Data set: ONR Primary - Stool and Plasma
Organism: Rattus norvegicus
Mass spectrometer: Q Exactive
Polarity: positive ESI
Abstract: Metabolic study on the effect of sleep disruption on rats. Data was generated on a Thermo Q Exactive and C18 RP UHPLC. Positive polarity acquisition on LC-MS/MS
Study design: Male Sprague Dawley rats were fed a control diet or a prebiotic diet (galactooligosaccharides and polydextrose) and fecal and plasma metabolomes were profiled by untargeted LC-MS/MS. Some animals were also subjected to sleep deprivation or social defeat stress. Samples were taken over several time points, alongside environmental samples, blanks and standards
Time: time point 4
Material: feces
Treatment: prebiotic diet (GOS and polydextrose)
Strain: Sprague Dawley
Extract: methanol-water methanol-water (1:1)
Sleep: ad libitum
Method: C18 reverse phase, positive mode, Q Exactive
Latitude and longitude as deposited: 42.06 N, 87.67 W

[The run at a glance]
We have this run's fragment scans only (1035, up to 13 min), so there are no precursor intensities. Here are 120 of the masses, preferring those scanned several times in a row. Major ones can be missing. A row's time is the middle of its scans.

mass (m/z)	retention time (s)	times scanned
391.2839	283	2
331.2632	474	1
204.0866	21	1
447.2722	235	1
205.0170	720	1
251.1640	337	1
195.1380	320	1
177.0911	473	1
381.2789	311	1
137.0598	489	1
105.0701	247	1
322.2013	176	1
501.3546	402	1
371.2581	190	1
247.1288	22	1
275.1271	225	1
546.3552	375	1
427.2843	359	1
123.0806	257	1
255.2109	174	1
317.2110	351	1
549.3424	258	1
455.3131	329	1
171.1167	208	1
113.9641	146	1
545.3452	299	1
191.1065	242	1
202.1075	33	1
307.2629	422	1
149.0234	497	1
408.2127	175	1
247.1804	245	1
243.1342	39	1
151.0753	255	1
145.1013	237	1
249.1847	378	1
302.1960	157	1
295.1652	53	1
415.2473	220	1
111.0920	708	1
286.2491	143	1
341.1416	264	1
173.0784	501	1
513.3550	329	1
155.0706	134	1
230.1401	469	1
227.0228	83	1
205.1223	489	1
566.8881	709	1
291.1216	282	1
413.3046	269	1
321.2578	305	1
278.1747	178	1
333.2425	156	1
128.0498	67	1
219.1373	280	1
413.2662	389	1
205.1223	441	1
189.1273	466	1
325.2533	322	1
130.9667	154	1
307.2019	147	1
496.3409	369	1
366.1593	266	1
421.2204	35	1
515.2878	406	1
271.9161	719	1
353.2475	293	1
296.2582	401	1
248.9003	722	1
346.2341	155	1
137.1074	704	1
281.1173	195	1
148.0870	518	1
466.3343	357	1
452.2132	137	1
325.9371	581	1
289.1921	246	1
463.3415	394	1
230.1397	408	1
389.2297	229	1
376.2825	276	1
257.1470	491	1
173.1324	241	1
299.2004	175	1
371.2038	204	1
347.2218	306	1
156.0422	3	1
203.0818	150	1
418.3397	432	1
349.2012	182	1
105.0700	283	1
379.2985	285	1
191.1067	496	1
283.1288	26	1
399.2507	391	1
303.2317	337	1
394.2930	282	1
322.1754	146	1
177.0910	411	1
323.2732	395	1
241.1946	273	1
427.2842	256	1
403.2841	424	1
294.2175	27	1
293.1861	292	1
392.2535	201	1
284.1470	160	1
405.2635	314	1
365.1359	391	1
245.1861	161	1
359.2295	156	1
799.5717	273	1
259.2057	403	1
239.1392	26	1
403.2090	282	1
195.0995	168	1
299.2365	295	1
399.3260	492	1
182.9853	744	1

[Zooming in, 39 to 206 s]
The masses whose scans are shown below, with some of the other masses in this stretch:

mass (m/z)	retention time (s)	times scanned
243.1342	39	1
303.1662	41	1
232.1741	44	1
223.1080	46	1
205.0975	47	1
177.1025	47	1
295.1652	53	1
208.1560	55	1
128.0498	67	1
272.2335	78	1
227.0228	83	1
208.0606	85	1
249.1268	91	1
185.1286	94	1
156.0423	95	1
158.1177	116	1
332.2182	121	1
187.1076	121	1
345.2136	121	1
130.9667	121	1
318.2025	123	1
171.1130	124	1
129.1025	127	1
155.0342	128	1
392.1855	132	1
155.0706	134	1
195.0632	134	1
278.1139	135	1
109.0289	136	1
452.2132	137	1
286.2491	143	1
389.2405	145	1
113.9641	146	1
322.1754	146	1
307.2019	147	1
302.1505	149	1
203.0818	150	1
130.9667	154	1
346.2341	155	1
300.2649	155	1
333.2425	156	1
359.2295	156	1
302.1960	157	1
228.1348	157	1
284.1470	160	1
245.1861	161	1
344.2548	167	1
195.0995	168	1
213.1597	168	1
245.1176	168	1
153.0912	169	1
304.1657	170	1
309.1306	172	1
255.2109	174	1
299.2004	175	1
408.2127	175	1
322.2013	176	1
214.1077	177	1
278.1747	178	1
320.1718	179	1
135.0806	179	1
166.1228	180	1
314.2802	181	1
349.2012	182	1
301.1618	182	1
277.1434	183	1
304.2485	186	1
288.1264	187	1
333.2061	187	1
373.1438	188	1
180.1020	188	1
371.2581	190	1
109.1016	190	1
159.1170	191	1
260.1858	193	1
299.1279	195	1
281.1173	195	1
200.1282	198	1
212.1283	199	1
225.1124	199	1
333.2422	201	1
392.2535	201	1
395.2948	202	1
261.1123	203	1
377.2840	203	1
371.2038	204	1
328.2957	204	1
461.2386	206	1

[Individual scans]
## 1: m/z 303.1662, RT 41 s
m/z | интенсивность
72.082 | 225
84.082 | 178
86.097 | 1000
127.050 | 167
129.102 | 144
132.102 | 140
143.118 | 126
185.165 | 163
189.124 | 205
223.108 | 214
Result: Peaks explained: 223.108 C11H15N2O3+, 86.097 C5H12N+, 72.082 C4H10N+. Ion C12H23N4O5+, likely [M+H]+ of C12H22N4O5; structure open.

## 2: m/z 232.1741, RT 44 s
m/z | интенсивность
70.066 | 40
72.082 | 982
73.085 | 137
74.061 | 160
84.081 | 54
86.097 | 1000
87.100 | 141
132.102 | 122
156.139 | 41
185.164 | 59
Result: Tentatively ValylIsoleucine, CCC(C)C(NC(=O)C(N)C(C)C)C(=O)O or a related isomer (C11H22N2O3, [M+H]+). The selected precursor is its M+1 isotope peak.

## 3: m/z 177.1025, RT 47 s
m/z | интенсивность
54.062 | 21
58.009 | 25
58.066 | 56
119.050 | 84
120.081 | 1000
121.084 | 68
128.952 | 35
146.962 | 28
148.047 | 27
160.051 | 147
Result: Assigned product ions: 120.081 C8H10N+, 119.050 C8H7O+, 58.066 C3H8N+. Composition C10H13N2O+; not identified further. Possibly formed in the source.

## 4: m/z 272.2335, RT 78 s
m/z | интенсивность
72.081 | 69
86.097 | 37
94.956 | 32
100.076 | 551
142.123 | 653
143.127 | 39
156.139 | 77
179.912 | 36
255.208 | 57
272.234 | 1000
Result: Fragments: 255.208 C14H27N2O2+, 156.139 C9H18NO+, 142.123 C8H16NO+, 100.076 C5H10NO+, 86.097 C5H12N+, 72.081 C4H10N+. Ion C14H30N3O2+, likely [M+H]+ of C14H29N3O2; structure open.
Ranked candidates for C14H29N3O2 [M+H]+: CCCCC(=O)NCCCCNCCCNC(C)=O (in silico) (0.16); CCCCC(=O)NCCCNCCCCNC(C)=O (in silico) (0.05); none of these (0.79)

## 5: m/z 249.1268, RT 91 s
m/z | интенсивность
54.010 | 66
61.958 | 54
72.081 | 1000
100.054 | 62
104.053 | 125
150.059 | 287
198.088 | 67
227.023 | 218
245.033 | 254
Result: Assigned ions: 150.059 C5H12NO2S+, 104.053 C4H10NS+, 72.081 C4H10N+. [M+H]+ of C10H20N2O3S; probably CSCCC(NC(=O)C(N)C(C)C)C(=O)O or a near isomer.
Ranked candidates for C10H20N2O3S [M+H]+: CSCCC(NC(=O)C(N)C(C)C)C(=O)O (0.44); none of these (0.56)

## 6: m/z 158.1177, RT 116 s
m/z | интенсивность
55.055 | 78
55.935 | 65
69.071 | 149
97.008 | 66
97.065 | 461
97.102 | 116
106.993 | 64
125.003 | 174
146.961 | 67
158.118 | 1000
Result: Composition C8H16NO2+; not identified further.

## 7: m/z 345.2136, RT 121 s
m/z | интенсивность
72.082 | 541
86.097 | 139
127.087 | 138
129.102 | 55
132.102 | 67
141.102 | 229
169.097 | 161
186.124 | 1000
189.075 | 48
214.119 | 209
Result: Peaks explained: 186.124 C8H16N3O2+, 141.102 C7H13N2O+, 72.082 C4H10N+. Ion C15H29N4O5+, likely [M+H]+ of C15H28N4O5; structure open.
Ranked candidates for C15H28N4O5 [M+H]+: Asn-Val-Ile, CCC(C)C(NC(=O)C(NC(=O)C(N)CC(N)=O)C(C)C)C(=O)O (0.11); Asn-Val-Leu, CC(C)CC(NC(=O)C(NC(=O)C(N)CC(N)=O)C(C)C)C(=O)O (0.05); none of these (0.84)

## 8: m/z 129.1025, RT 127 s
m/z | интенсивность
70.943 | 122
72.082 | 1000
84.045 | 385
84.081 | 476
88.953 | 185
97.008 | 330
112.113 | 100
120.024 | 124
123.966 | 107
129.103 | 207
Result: Peaks explained: 84.081 C5H10N+, 84.045 C4H6NO+, 72.082 C4H10N+. Composition C6H13N2O+; not identified further.

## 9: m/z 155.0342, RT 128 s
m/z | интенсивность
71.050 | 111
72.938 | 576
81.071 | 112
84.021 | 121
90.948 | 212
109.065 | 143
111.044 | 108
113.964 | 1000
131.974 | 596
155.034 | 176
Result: Neutral losses: CO2 to 111.044. By mass alone: 111.044 C6H7O2+, 71.050 C4H7O+. Formula: undetermined. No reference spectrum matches.

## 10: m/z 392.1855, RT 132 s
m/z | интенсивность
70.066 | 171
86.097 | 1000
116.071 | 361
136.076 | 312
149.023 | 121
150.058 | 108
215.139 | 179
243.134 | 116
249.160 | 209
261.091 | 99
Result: Fragment formulas: 136.076 C8H10NO+, 116.071 C5H10NO2+, 86.097 C5H12N+. Best ion formula, uncertain: C16H30N3O6S+.

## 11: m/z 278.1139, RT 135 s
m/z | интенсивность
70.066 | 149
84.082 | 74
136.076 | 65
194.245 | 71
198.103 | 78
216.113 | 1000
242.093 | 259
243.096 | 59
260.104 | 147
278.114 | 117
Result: Assigned ions: 260.104 C13H14N3O3+, 242.093 C13H12N3O2+, 216.113 C12H14N3O+, 70.066 C4H8N+. Ion C13H16N3O4+, likely [M+H]+ of C13H15N3O4; structure open.

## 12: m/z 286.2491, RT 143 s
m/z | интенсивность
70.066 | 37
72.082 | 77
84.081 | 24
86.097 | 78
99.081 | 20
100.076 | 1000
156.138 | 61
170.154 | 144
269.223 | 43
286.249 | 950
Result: Fragments: 269.223 C15H29N2O2+, 170.154 C10H20NO+, 156.138 C9H18NO+, 100.076 C5H10NO+, 86.097 C5H12N+, 72.082 C4H10N+. Ion C15H32N3O2+, likely [M+H]+ of C15H31N3O2; structure open.
Ranked candidates for C15H31N3O2 [M+H]+: CCCCCC(=O)NCCCCNCCCNC(C)=O (in silico) (0.13); CC(=O)NCCCNCCCCNC(=O)C(C)C(C)C (in silico) (0.10); none of these (0.77)

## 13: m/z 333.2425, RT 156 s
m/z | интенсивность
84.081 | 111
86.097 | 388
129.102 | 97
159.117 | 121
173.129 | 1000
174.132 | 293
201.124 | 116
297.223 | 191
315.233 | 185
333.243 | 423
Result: Neutral losses: H2O to 315.233, 2 H2O to 297.223. By mass alone: 159.117 C12H15+, 129.102 C6H13N2O+, 86.097 C5H12N+, 84.081 C5H10N+. Commonly read as 86.097 (leucine or isoleucine immonium), though other structures fit. Formula: undetermined. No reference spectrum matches.

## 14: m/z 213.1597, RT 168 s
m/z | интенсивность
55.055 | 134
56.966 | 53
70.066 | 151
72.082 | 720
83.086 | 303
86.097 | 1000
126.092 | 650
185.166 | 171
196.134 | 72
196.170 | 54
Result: Peaks explained: 86.097 C5H12N+, 72.082 C4H10N+. Composition C11H21N2O2+; not identified further.

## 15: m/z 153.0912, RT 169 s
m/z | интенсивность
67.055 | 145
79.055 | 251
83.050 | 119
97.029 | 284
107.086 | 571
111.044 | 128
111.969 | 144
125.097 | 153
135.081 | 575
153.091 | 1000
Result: Fragment formulas: 135.081 C9H11O+, 107.086 C8H11+. Composition C9H13O2+; not identified further.

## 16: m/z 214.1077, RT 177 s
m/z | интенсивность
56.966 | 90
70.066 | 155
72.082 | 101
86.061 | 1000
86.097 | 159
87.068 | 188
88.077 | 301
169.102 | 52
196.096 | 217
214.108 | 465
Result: Assigned ions: 196.096 C10H14NO3+, 88.077 C4H10NO+, 86.061 C4H8NO+. Composition C10H16NO4+; not identified further.

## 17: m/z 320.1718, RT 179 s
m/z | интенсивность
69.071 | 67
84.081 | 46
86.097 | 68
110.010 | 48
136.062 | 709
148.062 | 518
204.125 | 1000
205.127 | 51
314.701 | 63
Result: Fragments: 204.125 C10H14N5+, 148.062 C6H6N5+, 136.062 C5H6N5+, 86.097 C5H12N+, 84.081 C5H10N+, 69.071 C5H9+. Ion C15H22N5O3+, likely [M+H]+ of C15H21N5O3; structure open.

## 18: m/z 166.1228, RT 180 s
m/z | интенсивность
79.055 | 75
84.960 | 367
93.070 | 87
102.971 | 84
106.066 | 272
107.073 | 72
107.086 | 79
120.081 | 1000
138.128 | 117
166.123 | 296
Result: Fragment formulas: 138.128 C9H16N+, 120.081 C8H10N+, 107.086 C8H11+, 106.066 C7H8N+, 93.070 C7H9+, 79.055 C6H7+. Composition C10H16NO+; not identified further.

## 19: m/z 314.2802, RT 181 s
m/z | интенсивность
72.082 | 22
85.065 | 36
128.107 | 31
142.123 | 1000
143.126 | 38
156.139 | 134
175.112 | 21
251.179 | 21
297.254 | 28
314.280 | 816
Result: Assigned product ions: 156.139 C9H18NO+, 142.123 C8H16NO+. Ion C17H36N3O2+, likely [M+H]+ of C17H35N3O2; structure open.

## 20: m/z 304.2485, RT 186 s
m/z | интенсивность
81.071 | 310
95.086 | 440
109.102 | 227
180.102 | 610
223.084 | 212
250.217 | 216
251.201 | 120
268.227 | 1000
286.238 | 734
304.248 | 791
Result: Assigned ions: 286.238 C16H32NO3+, 268.227 C16H30NO2+, 95.086 C7H11+, 81.071 C6H9+. Ion C16H34NO4+, likely [M+H]+ of C16H33NO4; structure open.

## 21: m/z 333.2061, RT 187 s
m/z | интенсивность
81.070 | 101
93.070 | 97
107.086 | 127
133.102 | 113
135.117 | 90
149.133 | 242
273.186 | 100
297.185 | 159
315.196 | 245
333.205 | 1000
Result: Assigned ions: 315.196 C20H27O3+, 149.133 C11H17+. Composition C20H29O4+; not identified further.

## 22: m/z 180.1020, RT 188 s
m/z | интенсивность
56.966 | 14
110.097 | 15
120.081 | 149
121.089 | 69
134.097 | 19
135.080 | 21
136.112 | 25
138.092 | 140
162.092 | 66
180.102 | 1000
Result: Fragments: 162.092 C10H12NO+, 138.092 C8H12NO+, 136.112 C9H14N+, 135.080 C9H11O+, 134.097 C9H12N+, 120.081 C8H10N+. Composition C10H14NO2+; not identified further.

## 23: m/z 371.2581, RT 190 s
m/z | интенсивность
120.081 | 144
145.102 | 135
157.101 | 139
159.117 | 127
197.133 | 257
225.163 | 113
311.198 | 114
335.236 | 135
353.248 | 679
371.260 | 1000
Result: Assigned ions: 353.248 C24H33O2+, 197.133 C15H17+, 157.101 C12H13+. Precursor ion composition C24H35O3+; no structure assigned.

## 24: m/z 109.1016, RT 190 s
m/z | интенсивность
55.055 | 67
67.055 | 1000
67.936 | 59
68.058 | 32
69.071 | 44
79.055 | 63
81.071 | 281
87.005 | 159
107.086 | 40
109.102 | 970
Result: Fragment formulas: 81.071 C6H9+, 67.055 C5H7+, 55.055 C4H7+. Composition C8H13+; not identified further.

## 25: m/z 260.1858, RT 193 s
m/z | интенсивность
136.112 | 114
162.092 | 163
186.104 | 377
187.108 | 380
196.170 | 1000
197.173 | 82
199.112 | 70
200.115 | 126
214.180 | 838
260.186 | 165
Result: Assigned ions: 214.180 C12H24NO2+, 196.170 C12H22NO+, 162.092 C10H12NO+, 136.112 C9H14N+. Composition C13H26NO4+; not identified further.

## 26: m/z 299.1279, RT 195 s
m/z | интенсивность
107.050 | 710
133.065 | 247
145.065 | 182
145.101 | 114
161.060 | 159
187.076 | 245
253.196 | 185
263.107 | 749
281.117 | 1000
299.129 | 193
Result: Neutral losses: H2O (water) to 281.117, H4O2 (two waters) to 263.107. Tentative: Enterolactone (C18H18O4, [M+H]+), c1(CC2COC(=O)C2Cc2cccc(O)c2)cccc(O)c1, or a close isomer.

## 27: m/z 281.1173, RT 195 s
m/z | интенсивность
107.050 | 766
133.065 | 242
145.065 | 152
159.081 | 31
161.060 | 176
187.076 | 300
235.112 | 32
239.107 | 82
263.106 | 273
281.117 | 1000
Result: Appears at about the same time as scan 26, and the two masses fit one molecule, C18H18O4, as [M+H]+ there and [M+H-H2O]+ here. The ion is then C18H17O3+.

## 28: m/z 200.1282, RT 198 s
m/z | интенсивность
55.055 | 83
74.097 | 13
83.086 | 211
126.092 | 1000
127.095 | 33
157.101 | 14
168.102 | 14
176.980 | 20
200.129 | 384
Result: Peaks explained: 126.092 C7H12NO+, 83.086 C6H11+, 55.055 C4H7+. Ion C10H18NO3+, likely [M+H]+ of C10H17NO3; structure open.

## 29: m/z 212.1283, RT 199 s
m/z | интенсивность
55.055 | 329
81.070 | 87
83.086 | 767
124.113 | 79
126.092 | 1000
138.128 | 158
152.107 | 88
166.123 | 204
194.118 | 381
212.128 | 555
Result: Assigned product ions: 194.118 C11H16NO2+, 126.092 C7H12NO+, 83.086 C6H11+, 55.055 C4H7+. Ion C11H18NO3+, likely [M+H]+ of C11H17NO3; structure open.

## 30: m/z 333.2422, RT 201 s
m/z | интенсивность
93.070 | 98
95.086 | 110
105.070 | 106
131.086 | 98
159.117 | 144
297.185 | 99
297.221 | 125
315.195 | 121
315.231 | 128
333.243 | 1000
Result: Assigned product ions: 315.231 C21H31O2+, 297.221 C21H29O+, 159.117 C12H15+. [M+H]+ of C21H32O3. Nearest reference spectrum Alfaxalone, CC(=O)C1CCC2C3CCC4CC(O)CCC4(C)C3C(=O)CC12C; the fit is partial, so an isomer is as likely.

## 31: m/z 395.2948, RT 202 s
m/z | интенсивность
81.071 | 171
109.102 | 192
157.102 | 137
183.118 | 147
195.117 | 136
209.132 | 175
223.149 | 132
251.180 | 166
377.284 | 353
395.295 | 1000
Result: Assigned ions: 377.284 C27H37O+, 251.180 C19H23+, 209.132 C16H17+, 183.118 C14H15+, 109.102 C8H13+, 81.071 C6H9+. Formula only (level 4): ion C27H39O2+; adduct uncertain.

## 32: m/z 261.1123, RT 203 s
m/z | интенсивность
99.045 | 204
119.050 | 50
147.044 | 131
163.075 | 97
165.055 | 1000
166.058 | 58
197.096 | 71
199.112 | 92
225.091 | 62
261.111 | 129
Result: Fragments: 165.055 C9H9O3+, 163.075 C10H11O2+, 147.044 C9H7O2+, 99.045 C5H7O2+. Composition C15H17O4+; not identified further.

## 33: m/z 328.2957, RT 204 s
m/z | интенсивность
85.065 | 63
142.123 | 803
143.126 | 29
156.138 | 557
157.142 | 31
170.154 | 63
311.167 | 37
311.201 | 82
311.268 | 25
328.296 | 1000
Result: Fragments: 156.138 C9H18NO+, 142.123 C8H16NO+. Composition C18H38N3O2+; not identified further.

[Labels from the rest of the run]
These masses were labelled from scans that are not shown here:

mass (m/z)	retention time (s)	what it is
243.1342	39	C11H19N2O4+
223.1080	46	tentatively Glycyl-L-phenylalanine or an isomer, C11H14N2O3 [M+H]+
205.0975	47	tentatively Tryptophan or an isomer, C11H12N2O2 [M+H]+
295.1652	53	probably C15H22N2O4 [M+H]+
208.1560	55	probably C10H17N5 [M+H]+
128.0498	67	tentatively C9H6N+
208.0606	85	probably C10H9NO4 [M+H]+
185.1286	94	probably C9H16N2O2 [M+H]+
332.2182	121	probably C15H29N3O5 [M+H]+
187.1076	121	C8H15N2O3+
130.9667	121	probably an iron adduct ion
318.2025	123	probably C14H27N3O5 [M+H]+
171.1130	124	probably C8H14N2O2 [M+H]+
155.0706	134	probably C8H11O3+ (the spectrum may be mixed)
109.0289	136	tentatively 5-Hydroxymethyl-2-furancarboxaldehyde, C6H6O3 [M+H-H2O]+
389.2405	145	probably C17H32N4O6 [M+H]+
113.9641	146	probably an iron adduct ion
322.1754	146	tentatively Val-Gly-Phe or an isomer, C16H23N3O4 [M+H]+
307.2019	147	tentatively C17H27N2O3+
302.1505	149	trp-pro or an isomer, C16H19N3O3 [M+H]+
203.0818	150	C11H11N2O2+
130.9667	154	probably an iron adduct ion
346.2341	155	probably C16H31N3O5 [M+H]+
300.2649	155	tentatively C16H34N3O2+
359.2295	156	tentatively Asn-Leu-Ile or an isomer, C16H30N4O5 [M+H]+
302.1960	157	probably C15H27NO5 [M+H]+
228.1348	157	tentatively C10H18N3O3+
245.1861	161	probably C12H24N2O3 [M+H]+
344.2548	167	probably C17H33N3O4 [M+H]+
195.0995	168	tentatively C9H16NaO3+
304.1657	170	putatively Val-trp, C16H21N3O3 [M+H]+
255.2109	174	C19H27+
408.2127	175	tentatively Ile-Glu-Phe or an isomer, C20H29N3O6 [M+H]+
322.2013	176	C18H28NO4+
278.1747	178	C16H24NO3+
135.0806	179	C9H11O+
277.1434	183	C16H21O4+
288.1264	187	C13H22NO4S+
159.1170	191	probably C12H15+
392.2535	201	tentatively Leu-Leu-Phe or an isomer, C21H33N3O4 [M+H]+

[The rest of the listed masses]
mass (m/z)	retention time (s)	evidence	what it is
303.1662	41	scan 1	probably C12H22N4O5 [M+H]+
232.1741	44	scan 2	perhaps an isotope peak of C11H23N2O3+
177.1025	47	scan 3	C10H13N2O+
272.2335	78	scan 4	probably C14H29N3O2 [M+H]+
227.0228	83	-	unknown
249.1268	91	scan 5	likely CSCCC(NC(=O)C(N)C(C)C)C(=O)O or an isomer, C10H20N2O3S [M+H]+
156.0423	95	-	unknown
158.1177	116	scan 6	C8H16NO2+
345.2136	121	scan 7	probably C15H28N4O5 [M+H]+
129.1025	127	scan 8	C6H13N2O+
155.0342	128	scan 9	unknown
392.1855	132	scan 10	tentatively C16H30N3O6S+
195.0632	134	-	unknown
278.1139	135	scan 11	probably C13H15N3O4 [M+H]+
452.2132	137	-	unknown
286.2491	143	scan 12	probably C15H31N3O2 [M+H]+
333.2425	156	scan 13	unknown
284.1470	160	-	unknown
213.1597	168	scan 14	C11H21N2O2+
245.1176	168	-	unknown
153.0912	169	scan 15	C9H13O2+
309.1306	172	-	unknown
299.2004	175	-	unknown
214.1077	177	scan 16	C10H16NO4+
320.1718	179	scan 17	probably C15H21N5O3 [M+H]+
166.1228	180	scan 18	C10H16NO+
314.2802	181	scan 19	probably C17H35N3O2 [M+H]+
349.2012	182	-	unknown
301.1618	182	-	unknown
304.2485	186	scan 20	probably C16H33NO4 [M+H]+
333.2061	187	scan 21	C20H29O4+
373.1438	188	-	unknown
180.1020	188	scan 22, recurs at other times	C10H14NO2+ (perhaps background, or a peak's tail)
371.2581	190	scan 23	C24H35O3+
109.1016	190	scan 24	C8H13+
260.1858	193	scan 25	C13H26NO4+
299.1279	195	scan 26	tentatively Enterolactone or an isomer, C18H18O4 [M+H]+
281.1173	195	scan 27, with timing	probably [M+H-H2O]+ of the molecule that gives 299.1279 (tentatively Enterolactone or an isomer)
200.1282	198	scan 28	probably C10H17NO3 [M+H]+
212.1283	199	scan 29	probably C11H17NO3 [M+H]+
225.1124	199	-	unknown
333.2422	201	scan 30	tentatively Alfaxalone or an isomer, C21H32O3 [M+H]+
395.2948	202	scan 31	C27H39O2+
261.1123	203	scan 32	C15H17O4+
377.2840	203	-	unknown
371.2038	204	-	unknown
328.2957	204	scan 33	C18H38N3O2+
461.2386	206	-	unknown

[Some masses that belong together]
- At 195 s, 2 masses probably come from one molecule, tentatively Enterolactone or an isomer (C18H18O4): 299.1279 [M+H]+ and 281.1173 [M+H-H2O]+.